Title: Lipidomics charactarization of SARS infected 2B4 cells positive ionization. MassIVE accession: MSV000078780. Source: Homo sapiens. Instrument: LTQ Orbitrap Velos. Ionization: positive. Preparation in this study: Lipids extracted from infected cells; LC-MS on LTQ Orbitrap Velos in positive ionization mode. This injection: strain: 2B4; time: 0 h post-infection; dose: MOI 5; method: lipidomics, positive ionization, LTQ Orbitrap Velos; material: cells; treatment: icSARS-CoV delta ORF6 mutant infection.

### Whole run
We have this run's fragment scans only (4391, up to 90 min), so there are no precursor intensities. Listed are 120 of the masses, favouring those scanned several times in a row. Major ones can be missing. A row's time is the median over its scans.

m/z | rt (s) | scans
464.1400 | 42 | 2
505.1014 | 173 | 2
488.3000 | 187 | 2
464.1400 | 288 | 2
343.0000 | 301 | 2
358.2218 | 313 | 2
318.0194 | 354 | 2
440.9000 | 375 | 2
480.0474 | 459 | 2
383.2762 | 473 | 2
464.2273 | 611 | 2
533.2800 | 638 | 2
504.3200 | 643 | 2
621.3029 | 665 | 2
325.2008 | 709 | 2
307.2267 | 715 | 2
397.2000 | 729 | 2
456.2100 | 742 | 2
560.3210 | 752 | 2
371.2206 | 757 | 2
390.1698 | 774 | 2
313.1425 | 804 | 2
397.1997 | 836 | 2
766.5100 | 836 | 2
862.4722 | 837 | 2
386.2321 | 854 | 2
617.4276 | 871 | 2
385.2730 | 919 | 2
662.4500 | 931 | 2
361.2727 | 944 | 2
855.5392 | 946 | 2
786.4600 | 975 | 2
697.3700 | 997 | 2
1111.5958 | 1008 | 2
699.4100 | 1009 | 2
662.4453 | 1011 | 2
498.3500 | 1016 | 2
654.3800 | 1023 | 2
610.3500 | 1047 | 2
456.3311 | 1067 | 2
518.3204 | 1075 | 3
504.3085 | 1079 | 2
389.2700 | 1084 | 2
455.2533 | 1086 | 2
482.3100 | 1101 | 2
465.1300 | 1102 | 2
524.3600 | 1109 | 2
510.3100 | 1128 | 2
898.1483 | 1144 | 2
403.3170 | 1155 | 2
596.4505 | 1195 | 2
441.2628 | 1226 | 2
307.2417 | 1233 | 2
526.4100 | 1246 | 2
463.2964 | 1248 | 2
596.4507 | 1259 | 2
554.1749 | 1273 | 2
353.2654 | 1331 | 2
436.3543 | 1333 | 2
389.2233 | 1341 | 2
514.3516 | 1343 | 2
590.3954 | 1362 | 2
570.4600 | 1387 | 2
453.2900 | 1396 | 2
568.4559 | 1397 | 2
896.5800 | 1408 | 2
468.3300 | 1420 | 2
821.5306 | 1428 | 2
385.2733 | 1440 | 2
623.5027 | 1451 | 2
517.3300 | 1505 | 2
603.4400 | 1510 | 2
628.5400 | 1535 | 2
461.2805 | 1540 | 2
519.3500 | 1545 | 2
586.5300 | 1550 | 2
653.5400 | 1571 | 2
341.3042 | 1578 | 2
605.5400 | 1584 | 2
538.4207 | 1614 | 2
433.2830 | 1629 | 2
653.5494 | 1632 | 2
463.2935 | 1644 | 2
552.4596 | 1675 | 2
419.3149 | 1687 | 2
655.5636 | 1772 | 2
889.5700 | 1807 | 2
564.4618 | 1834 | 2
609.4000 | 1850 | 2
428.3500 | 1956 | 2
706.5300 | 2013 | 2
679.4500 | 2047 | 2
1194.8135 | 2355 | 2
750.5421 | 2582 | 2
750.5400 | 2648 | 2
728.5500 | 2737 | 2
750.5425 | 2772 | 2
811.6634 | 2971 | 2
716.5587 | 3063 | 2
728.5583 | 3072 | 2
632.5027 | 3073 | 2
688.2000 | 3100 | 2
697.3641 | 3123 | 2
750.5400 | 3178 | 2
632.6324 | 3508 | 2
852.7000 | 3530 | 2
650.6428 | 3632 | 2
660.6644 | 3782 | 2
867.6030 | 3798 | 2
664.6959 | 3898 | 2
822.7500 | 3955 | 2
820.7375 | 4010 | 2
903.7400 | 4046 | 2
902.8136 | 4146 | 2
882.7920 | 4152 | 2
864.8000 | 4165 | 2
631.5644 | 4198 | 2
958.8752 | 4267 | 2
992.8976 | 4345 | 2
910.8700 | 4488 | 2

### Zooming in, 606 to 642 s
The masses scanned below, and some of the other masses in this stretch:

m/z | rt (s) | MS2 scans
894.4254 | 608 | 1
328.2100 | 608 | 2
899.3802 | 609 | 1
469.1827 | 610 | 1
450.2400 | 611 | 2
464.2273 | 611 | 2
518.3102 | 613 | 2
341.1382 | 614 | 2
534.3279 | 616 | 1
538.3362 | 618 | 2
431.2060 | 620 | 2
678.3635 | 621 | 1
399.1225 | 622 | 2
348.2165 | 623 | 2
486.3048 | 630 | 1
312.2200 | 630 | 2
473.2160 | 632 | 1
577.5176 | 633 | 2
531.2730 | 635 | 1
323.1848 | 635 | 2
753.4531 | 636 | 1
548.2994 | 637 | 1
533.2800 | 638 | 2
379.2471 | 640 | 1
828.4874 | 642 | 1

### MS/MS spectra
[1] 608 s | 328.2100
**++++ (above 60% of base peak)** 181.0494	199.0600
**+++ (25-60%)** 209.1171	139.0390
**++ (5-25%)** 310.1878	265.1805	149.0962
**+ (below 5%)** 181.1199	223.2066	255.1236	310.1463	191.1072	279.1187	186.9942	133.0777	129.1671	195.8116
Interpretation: Likely formula C17H26O5 ([M+NH4]+, ion C17H30NO5+). Confidence 0.86.
Annotated peaks: m/z 265.1805 C16H25O3+ (CH5NO2 lost) | m/z 209.1171 C12H17O3+ | m/z 199.0600 C9H11O5+ | m/z 149.0962 C10H13O+ | m/z 139.0390 C7H7O3+

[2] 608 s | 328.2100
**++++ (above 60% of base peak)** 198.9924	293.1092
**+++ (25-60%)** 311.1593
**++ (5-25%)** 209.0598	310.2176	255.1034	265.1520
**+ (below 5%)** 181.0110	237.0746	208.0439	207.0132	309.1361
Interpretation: Ion formula C17H30NO5+; adduct and structure open. A better scan would help confirm this. Much of the strong signal is not assigned to this ion.

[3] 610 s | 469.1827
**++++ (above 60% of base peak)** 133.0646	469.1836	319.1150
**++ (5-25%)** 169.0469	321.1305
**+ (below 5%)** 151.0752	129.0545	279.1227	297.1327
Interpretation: Likely formula C24H30O8 ([M+Na]+, ion C24H30NaO8+). Confidence 0.83.
Annotated peaks: m/z 469.1836 C24H30NaO8+ precursor | m/z 321.1305 C15H22NaO6+ | m/z 319.1150 C15H20NaO6+ | m/z 169.0469 C6H10NaO4+ | m/z 151.0752 C9H11O2+ | m/z 133.0646 C9H9O+

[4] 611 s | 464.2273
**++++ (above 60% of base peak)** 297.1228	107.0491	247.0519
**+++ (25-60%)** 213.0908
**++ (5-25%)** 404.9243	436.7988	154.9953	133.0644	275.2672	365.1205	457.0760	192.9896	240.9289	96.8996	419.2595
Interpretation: Appears at about the same time as scan 3, and the two masses fit one molecule, C24H30O8, as [M+Na]+ there and [M+NH4]+ here. So this ion is probably C24H34NO8+.

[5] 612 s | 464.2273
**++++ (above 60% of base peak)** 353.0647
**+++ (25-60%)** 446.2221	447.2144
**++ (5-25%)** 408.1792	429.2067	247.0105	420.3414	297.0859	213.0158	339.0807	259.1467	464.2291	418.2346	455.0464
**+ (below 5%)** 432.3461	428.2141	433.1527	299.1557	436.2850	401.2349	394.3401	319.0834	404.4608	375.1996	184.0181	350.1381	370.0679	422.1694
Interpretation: Elutes with scan 3, and together they fit one molecule, C24H30O8, as [M+Na]+ there and [M+NH4]+ here. That would make the ion C24H34NO8+.

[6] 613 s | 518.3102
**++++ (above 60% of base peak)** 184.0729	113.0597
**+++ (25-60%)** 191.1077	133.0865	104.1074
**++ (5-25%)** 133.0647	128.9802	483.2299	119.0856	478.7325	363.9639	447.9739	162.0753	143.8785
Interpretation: Fragments with one fitting formula: 133.0865 C6H13O3+, 119.0856 C9H11+, 113.0597 C6H9O2+, 104.1074 C5H14NO+. Tentative formulas, best first: C29H44NO7+ 0.36.

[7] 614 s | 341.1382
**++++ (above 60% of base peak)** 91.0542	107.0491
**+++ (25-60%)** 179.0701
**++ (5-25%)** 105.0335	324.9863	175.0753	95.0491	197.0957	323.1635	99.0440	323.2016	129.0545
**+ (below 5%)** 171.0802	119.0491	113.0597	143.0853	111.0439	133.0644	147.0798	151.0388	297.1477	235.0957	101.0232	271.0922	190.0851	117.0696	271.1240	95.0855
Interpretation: Likely formula C20H20O5 ([M+H]+, ion C20H21O5+). Confidence 0.98.
Annotated peaks: m/z 197.0957 C14H13O+ | m/z 179.0701 C10H11O3+ | m/z 175.0753 C11H11O2+ | m/z 171.0802 C12H11O+ | m/z 143.0853 C11H11+ | m/z 129.0545 C6H9O3+ | m/z 119.0491 C8H7O+ | m/z 113.0597 C6H9O2+ | m/z 111.0439 C6H7O2+ | m/z 107.0491 C7H7O+ | m/z 105.0335 C7H5O+ | m/z 99.0440 C5H7O2+ | m/z 95.0491 C6H7O+ | m/z 91.0542 C7H7+

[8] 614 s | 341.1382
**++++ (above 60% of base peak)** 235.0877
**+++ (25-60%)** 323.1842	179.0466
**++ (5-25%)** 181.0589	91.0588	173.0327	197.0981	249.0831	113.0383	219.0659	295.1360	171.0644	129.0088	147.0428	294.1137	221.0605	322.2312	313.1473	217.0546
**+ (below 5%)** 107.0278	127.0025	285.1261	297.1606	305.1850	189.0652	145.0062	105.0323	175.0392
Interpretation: Ion formula C20H21O5+; adduct and structure open. A better scan would help confirm this. Much of the strong signal is not assigned to this ion.

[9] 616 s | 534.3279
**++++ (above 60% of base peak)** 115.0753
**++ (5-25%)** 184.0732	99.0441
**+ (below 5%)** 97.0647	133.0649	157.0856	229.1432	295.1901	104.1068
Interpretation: Fragments with one fitting formula: 115.0753 C6H11O2+, 99.0441 C5H7O2+. Tentative formulas, best first: C26H48NO10+ 0.23.

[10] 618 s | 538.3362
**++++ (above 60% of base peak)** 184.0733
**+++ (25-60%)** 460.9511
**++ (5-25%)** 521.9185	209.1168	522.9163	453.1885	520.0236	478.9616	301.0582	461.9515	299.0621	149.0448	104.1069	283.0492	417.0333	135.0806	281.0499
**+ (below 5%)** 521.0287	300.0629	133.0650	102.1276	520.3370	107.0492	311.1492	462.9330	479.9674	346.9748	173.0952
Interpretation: Fragments with one fitting formula: 135.0806 C9H11O+, 104.1069 C5H14NO+.

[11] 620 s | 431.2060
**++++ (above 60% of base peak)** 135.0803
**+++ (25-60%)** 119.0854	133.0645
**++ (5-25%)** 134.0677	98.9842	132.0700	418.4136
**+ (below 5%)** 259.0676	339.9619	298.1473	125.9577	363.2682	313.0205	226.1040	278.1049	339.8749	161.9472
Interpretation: Ion formula C24H31O7+; adduct and structure open. A better scan would help confirm this. Confidence 0.95.
Annotated peaks: m/z 135.0803 C9H11O+ | m/z 133.0645 C9H9O+ | m/z 119.0854 C9H11+

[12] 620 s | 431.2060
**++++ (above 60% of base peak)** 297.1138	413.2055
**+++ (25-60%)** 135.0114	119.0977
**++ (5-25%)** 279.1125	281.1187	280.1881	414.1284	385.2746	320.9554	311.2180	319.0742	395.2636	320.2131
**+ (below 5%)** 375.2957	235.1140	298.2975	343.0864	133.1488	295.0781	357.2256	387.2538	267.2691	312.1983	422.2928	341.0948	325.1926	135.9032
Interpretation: Ion formula C24H31O7+; adduct and structure open. A better scan would help confirm this. Much of the strong signal is not assigned to this ion.

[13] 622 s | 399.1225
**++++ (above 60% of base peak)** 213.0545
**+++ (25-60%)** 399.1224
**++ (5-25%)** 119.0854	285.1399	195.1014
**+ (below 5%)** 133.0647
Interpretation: Tentative composition C25H19O5+. Confidence 0.66. Likely class: Benzene and substituted derivatives.
Annotated peaks: m/z 399.1224 C25H19O5+ precursor | m/z 213.0545 C13H9O3+ | m/z 133.0647 C9H9O+ | m/z 119.0854 C9H11+
Candidates for C25H18O5 [M+H]+, with the chance of each: 24% bis[4-(4-hydroxyphenoxy)phenyl]methanone, O=C(c1ccc(Oc2ccc(O)cc2)cc1)c1ccc(Oc2ccc(O)cc2)cc1 | 9% bis[4-hydroxy-2-(4-hydroxyphenyl)phenyl]methanone, O=C(c1ccc(O)cc1-c1ccc(O)cc1)c1ccc(O)cc1-c1ccc(O)cc1 | 7% bis[4-(3-hydroxyphenoxy)phenyl]methanone, O=C(c1ccc(Oc2cccc(O)c2)cc1)c1ccc(Oc2cccc(O)c2)cc1 | 5% bis[4-(2-hydroxyphenoxy)phenyl]methanone, O=C(c1ccc(Oc2ccccc2O)cc1)c1ccc(Oc2ccccc2O)cc1 | 4% bis[3-hydroxy-2-(4-hydroxyphenyl)phenyl]methanone, O=C(c1cccc(O)c1-c1ccc(O)cc1)c1cccc(O)c1-c1ccc(O)cc1 | 51% not listed

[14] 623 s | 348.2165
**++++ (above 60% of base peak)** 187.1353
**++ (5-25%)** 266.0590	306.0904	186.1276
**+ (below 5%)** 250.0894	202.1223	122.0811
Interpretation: Tentative composition C20H30NO4+. A better scan would help confirm this. Confidence 0.82.
Annotated peaks: m/z 202.1223 C13H16NO+ | m/z 187.1353 C13H17N+• | m/z 186.1276 C13H16N+

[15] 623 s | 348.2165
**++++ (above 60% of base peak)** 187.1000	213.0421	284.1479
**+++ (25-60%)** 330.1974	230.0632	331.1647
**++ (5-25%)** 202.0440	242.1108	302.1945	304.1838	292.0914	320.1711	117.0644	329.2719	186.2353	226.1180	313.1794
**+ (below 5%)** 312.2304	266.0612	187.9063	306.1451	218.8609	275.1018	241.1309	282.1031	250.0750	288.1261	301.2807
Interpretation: Tentative composition C20H30NO4+. A better scan would help confirm this. Much of the strong signal is not assigned to this ion.

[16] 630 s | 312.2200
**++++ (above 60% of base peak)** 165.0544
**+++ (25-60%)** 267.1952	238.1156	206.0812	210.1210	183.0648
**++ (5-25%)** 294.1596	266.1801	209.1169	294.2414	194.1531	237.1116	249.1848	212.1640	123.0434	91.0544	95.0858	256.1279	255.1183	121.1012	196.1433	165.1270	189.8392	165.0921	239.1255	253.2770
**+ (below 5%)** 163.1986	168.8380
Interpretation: Fragments with one fitting formula: 121.1012 C9H13+, 95.0858 C7H11+, 91.0544 C7H7+.

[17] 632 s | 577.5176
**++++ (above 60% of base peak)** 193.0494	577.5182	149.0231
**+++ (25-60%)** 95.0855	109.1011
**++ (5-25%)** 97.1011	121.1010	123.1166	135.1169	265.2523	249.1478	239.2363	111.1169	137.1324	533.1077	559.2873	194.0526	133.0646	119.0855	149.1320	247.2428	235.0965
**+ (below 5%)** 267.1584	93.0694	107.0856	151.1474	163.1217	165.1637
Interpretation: Ion formula C37H69O4+; adduct and structure open. Confidence 1.00.
Annotated peaks: m/z 577.5182 C37H69O4+ precursor | m/z 267.1584 C15H23O4+ | m/z 265.2523 C18H33O+ | m/z 249.1478 C15H21O3+ | m/z 247.2428 C18H31+ | m/z 239.2363 C16H31O+ | m/z 149.1320 C11H17+ | m/z 137.1324 C10H17+ | m/z 135.1169 C10H15+ | m/z 133.0646 C9H9O+ | m/z 123.1166 C9H15+ | m/z 121.1010 C9H13+ | m/z 119.0855 C9H11+ | m/z 111.1169 C8H15+ | m/z 109.1011 C8H13+ | m/z 97.1011 C7H13+ | m/z 95.0855 C7H11+ | m/z 93.0694 C7H9+

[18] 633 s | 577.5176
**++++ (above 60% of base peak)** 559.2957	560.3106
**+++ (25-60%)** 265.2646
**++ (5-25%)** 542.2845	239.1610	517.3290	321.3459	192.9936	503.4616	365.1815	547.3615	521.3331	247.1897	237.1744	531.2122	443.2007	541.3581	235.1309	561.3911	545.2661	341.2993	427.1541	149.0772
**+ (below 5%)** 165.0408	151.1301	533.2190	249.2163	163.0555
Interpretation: Ion formula C37H69O4+; adduct and structure open. A better scan would help confirm this. Much of the strong signal is not assigned to this ion.

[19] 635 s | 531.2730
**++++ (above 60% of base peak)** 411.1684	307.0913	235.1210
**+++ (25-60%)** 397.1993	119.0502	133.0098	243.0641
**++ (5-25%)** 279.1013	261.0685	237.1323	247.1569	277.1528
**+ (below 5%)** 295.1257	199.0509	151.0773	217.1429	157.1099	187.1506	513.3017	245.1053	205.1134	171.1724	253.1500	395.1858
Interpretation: Tentative composition C33H39O6+. This ion alone may not settle the call. Much of the strong signal is not assigned to this ion.

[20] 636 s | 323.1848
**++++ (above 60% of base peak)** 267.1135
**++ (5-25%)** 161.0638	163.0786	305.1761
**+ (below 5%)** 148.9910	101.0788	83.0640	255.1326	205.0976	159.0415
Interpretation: Tentative composition C18H27O5+. A better scan would help confirm this. Much of the strong signal is not assigned to this ion.

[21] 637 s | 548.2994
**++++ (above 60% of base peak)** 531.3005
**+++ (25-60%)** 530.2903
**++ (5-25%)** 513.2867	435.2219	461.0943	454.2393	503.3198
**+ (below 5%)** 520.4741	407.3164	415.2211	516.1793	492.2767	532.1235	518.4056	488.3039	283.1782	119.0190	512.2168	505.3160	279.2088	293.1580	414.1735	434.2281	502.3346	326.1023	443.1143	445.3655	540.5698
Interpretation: Likely formula C33H41NO6 ([M+H]+, ion C33H42NO6+).

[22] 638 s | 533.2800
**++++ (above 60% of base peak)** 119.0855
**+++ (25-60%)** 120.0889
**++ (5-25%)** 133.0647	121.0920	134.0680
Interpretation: Fragments with one fitting formula: 119.0855 C9H11+. Tentative formulas, best first: C35H37N2O3+ 0.12.

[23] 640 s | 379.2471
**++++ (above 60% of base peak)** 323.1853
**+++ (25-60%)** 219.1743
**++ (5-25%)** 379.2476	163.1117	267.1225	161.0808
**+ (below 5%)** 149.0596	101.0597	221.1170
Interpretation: Tentative composition C22H35O5+. Confidence 0.81.
Annotated peaks: m/z 379.2476 C22H35O5+ precursor | m/z 323.1853 C18H27O5+ (C4H8 lost) | m/z 267.1225 C14H19O5+ | m/z 219.1743 C15H23O+ | m/z 163.1117 C11H15O+ | m/z 161.0808 C7H13O4+

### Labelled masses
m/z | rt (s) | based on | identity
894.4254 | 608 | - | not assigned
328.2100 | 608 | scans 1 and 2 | probably C17H26O5 [M+NH4]+
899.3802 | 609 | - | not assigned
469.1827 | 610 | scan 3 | probably C24H30O8 [M+Na]+
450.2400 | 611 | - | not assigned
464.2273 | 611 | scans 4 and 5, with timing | probably [M+NH4]+ of the molecule that gives 469.1827 (C24H30O8)
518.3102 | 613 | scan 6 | not assigned
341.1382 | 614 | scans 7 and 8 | probably C20H20O5 [M+H]+
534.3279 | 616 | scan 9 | not assigned
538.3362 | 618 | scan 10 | not assigned
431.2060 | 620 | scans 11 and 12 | probably C24H31O7+
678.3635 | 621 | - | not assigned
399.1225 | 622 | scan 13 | tentatively C25H19O5+
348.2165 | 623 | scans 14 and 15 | tentatively C20H30NO4+
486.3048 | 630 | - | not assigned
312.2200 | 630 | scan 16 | not assigned
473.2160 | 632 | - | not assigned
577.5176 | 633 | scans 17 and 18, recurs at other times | C37H69O4+ (perhaps background, or a peak's tail)
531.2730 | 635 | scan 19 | tentatively C33H39O6+ (the spectrum may be mixed)
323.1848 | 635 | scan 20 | tentatively C18H27O5+ (the spectrum may be mixed)
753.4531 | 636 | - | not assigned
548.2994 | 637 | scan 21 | probably C33H41NO6 [M+H]+
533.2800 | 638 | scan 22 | not assigned
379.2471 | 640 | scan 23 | tentatively C22H35O5+
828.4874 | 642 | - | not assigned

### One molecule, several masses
- At 610 s, 2 masses probably come from one molecule, C24H30O8: 469.1827 [M+Na]+ and 464.2273 [M+NH4]+.